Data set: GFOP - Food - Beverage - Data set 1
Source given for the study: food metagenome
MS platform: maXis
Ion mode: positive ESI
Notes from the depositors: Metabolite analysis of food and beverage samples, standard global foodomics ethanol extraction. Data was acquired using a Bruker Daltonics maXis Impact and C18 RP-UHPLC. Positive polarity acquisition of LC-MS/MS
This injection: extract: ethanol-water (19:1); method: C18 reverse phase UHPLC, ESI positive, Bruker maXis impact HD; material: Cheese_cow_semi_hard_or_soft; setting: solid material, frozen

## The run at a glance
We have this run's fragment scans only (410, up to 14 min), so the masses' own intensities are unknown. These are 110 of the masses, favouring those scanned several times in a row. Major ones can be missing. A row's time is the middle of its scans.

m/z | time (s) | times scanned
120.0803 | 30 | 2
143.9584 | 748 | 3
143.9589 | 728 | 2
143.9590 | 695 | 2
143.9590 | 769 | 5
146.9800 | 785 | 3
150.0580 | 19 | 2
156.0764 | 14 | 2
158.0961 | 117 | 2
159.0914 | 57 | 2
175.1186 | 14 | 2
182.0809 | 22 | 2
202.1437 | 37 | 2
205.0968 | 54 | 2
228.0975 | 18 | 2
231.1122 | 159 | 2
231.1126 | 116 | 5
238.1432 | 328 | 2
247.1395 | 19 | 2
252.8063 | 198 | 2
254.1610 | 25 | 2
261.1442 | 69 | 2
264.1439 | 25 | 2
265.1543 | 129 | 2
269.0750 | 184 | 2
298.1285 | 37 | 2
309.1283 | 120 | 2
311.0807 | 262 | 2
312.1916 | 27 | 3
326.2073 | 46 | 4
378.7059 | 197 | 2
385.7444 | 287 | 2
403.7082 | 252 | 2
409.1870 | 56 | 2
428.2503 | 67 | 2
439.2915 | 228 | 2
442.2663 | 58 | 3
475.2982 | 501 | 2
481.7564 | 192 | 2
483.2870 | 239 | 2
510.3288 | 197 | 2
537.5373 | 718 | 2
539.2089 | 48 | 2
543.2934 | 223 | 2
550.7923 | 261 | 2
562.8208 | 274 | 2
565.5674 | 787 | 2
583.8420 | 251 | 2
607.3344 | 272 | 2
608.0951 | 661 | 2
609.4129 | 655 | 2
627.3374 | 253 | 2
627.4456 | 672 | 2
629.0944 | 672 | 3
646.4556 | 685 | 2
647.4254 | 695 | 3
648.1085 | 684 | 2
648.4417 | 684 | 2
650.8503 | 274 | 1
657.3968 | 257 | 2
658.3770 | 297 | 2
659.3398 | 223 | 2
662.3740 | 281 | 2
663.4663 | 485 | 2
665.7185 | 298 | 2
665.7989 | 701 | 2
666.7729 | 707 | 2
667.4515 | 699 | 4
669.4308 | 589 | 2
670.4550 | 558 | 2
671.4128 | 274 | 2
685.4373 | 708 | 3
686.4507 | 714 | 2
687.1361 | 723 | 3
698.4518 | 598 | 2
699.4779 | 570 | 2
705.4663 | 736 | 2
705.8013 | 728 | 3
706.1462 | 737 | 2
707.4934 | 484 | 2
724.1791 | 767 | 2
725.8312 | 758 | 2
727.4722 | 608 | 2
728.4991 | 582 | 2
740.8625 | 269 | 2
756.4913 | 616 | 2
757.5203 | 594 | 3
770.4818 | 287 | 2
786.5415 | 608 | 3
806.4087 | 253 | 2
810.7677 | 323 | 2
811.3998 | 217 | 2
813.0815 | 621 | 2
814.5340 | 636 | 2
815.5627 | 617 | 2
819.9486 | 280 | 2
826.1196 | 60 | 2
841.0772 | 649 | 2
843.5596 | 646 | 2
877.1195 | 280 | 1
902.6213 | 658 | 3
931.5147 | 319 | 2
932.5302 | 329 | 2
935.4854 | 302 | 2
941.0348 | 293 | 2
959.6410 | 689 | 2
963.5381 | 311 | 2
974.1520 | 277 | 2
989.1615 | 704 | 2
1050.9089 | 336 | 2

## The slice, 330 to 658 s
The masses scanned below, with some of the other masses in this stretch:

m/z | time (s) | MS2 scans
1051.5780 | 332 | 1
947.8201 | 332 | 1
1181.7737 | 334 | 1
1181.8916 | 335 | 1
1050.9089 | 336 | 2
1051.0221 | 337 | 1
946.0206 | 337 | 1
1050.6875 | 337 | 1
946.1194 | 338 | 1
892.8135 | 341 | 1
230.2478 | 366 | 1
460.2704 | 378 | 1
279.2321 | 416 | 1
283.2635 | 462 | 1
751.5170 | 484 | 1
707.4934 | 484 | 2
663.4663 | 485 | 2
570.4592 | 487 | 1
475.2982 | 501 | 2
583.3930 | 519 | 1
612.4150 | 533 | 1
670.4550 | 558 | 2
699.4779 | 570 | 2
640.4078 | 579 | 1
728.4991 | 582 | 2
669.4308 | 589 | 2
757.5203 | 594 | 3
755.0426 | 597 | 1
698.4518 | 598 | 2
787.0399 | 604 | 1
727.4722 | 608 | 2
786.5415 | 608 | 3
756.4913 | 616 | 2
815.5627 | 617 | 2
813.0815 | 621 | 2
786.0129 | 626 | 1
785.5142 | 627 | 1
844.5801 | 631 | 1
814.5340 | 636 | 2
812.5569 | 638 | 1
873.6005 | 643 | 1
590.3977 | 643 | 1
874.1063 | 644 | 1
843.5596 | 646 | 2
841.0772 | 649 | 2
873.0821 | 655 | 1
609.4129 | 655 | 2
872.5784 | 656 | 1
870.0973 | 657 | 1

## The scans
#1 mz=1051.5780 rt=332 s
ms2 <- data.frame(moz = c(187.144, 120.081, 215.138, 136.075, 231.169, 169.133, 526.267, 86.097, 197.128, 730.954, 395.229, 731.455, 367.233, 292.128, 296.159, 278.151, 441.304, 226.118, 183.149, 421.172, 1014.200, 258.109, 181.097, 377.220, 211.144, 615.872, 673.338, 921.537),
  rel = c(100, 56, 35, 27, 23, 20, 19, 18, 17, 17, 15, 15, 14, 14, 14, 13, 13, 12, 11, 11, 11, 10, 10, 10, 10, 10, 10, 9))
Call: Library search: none. No formula scored well. By mass alone: 169.133 C9H17N2O+, 136.075 C8H10NO+, 120.081 C8H10N+.

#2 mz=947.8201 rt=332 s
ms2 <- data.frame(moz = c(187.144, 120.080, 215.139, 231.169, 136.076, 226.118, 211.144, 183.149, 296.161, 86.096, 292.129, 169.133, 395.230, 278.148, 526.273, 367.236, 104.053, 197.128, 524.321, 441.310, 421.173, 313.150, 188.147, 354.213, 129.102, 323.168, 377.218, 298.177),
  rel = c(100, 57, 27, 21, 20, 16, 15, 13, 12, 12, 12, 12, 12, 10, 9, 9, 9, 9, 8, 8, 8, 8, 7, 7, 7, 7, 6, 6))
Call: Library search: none. No formula scored well. By mass alone: 136.076 C8H10NO+, 129.102 C6H13N2O+, 120.080 C8H10N+, 86.096 C5H12N+.

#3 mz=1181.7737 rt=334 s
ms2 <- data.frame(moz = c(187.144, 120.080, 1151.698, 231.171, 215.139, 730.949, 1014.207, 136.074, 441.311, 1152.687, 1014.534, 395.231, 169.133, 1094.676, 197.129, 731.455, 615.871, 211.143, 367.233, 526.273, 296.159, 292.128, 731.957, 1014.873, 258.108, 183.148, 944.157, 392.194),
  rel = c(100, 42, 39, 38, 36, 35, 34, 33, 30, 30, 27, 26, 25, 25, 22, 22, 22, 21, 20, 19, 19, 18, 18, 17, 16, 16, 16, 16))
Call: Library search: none. No formula scored well. By mass alone: 120.080 C8H10N+.

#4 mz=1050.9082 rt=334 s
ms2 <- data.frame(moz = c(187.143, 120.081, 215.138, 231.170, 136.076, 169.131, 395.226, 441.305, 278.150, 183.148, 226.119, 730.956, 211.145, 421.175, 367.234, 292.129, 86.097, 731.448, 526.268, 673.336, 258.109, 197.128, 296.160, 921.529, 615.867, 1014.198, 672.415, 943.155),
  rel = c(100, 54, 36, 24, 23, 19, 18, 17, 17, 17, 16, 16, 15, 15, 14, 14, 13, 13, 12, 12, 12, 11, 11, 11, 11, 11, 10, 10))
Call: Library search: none. No formula scored well. By mass alone: 136.076 C8H10NO+, 120.081 C8H10N+.

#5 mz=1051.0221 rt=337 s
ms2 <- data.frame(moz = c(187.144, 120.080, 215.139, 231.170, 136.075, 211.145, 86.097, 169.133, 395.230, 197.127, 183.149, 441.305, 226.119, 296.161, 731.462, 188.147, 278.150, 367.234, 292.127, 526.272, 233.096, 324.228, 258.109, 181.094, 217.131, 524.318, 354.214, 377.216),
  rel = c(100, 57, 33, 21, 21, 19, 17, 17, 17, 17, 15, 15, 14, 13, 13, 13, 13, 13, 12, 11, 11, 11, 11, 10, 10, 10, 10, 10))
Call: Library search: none. No formula scored well. By mass alone: 169.133 C9H17N2O+, 136.075 C8H10NO+, 120.080 C8H10N+, 86.097 C5H12N+.

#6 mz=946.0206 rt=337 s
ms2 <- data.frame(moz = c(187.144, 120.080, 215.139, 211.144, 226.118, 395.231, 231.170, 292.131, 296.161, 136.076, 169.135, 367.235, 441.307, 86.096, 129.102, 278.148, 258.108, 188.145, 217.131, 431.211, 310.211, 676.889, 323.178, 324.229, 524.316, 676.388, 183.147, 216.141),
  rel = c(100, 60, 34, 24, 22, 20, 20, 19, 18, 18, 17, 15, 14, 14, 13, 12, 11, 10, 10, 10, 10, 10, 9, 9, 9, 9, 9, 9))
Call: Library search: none. No formula scored well. By mass alone: 136.076 C8H10NO+, 129.102 C6H13N2O+, 86.096 C5H12N+.

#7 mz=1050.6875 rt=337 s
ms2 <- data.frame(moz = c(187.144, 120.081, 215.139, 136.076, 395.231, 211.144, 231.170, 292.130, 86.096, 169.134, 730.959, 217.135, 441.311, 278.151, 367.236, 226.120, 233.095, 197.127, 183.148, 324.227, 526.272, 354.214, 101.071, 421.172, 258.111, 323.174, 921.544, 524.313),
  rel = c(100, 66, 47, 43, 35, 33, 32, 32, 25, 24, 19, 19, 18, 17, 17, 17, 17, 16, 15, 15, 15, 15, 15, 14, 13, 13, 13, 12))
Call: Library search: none. No formula scored well. By mass alone: 136.076 C8H10NO+, 120.081 C8H10N+, 101.071 C4H9N2O+, 86.096 C5H12N+.

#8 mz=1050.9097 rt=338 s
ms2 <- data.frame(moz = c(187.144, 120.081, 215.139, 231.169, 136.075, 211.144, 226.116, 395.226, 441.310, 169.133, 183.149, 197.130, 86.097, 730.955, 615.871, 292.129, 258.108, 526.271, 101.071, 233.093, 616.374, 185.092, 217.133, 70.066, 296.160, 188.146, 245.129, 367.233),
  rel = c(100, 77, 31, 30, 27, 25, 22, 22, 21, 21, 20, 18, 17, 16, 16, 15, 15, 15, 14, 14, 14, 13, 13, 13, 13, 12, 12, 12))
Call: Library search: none. No formula scored well. By mass alone: 169.133 C9H17N2O+, 120.081 C8H10N+, 101.071 C4H9N2O+.

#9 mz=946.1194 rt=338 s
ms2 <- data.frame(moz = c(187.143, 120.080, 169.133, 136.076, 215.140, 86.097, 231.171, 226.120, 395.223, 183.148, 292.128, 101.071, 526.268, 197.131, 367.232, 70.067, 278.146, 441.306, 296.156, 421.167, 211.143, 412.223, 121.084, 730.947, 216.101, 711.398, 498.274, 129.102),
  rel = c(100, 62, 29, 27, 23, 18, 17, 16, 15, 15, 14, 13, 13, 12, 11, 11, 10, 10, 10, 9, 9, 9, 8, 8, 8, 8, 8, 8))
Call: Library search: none. No formula scored well. By mass alone: 169.133 C9H17N2O+, 136.076 C8H10NO+, 120.080 C8H10N+, 101.071 C4H9N2O+, 86.097 C5H12N+.

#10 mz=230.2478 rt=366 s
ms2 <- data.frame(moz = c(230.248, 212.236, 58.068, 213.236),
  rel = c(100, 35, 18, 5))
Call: C14H32NO+; most likely C14H31NO as [M+H]+. No structure assigned.
Candidates for C14H31NO [M+H]+, with the chance of each: 12-(dimethylamino)dodecan-6-ol, CCCCCC(O)CCCCCCN(C)C: 0.23; CCCCCCCCC(CN(C)C)C(C)O (in silico): 0.04; other: 0.73

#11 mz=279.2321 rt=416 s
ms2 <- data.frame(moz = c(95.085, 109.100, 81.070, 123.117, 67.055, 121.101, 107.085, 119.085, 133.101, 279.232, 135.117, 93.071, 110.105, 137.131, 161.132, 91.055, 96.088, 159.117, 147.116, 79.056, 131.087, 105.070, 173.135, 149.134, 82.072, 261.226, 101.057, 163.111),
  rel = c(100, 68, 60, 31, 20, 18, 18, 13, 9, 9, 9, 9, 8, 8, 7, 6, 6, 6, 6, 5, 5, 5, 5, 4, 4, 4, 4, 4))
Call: Probably FA 18:3, C18H30O2, as [M+H]+.

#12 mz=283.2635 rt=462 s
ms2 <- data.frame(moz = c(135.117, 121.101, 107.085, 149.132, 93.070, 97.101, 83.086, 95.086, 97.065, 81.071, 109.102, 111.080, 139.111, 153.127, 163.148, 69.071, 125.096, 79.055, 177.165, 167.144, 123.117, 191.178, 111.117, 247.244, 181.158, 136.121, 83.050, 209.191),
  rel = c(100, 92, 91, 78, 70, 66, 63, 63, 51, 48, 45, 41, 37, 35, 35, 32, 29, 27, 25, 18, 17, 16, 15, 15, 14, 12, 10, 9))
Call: C18H35O2+; most likely C18H34O2 as [M+H]+. No structure assigned. Likely class: Fatty Acyls.

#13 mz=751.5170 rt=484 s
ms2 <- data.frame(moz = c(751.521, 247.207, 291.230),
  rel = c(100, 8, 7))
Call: Ion formula probably C37H76NaO13+. This ion alone may not settle the call.

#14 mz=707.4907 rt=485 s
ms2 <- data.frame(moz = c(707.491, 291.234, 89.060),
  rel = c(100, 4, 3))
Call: Ion formula probably C35H72NaO12+. This ion alone may not settle the call.

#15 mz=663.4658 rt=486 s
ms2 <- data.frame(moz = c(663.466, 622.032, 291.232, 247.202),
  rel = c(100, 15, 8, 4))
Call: Ion formula probably C33H68NaO11+. This ion alone may not settle the call.

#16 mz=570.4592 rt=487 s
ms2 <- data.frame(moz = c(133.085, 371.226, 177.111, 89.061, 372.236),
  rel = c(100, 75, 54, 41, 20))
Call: C29H64NO9+; most likely C29H60O9 as [M+NH4]+. No structure assigned. Likely class: Organooxygen compounds. This scan alone may not settle the call.
Candidates for C29H60O9 [M+NH4]+, with the chance of each: CCCCCCCCCCCCCOCCOCCOCCOCCOCCOCCOCCOCCO: 0.13; CC(C)CCCCCCCCCCOCCOCCOCCOCCOCCOCCOCCOCCO: 0.04; other: 0.83

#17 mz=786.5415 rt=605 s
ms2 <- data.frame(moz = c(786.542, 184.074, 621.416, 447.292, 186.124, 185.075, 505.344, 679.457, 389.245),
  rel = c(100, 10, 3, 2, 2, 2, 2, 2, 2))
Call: Ion formula probably C46H77NO7P+. This ion alone may not settle the call.

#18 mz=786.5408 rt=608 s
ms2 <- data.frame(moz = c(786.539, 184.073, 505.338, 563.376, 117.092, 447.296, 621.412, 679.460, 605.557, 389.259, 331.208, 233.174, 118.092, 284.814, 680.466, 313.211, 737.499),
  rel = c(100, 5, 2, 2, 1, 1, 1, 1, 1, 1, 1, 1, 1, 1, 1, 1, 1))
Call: Ion formula probably C44H78NNaO7P+. This ion alone may not settle the call.

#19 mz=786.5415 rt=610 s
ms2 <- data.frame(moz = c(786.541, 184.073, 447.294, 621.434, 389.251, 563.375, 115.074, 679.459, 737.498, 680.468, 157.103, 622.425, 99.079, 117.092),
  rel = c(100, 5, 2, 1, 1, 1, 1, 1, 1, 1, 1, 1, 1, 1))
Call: Ion formula probably C44H78NNaO7P+. This ion alone may not settle the call.

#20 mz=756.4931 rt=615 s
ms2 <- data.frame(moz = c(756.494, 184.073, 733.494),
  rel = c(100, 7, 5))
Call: Probably PC 36:8, C44H72NO8P, as [M+H-H2O]+. This scan alone may not settle the call.

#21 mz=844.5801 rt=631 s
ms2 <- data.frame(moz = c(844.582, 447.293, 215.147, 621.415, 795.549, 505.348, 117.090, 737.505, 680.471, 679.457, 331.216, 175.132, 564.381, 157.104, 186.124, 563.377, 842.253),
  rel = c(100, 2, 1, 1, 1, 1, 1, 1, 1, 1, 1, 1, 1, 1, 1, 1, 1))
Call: Ion formula probably C49H83NO8P+. This scan alone may not settle the call.

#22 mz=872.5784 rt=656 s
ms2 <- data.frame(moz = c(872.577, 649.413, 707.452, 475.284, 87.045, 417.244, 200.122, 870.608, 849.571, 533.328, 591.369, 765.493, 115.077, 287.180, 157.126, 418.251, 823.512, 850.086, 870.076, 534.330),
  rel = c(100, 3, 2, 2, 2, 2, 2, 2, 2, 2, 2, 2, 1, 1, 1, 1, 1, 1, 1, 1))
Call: Ion formula probably C50H83NO9P+. This scan alone may not settle the call.

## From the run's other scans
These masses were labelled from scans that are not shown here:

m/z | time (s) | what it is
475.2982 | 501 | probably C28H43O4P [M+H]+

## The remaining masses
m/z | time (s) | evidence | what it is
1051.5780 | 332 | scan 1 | unknown
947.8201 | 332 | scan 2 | unknown
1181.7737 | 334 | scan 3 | unknown
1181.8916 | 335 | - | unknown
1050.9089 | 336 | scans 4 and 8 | unknown
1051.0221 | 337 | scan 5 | unknown
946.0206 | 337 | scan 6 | unknown
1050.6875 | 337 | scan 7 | unknown
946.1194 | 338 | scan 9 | unknown
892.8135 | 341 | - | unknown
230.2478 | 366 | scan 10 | probably C14H31NO [M+H]+
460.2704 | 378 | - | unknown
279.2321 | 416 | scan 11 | likely FA 18:3, C18H30O2 [M+H]+
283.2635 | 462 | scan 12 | probably C18H34O2 [M+H]+
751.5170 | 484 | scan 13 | tentatively C37H76NaO13+
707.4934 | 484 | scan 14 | tentatively C35H72NaO12+
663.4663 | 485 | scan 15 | tentatively C33H68NaO11+
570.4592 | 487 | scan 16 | probably C29H60O9 [M+NH4]+
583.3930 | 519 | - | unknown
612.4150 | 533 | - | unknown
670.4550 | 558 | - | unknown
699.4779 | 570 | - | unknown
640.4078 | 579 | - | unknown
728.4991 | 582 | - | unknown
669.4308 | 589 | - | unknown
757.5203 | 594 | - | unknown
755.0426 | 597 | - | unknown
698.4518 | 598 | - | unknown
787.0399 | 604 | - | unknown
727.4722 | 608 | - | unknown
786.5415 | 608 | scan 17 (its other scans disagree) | tentatively C46H77NO7P+
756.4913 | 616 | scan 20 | likely PC 36:8, C44H72NO8P [M+H-H2O]+
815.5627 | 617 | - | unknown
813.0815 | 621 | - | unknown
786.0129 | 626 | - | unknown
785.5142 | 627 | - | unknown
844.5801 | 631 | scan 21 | tentatively C49H83NO8P+
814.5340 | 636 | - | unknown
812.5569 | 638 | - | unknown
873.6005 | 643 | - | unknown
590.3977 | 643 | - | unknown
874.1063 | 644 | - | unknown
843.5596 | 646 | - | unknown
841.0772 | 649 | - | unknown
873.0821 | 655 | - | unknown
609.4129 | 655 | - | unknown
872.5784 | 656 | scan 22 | tentatively C50H83NO9P+
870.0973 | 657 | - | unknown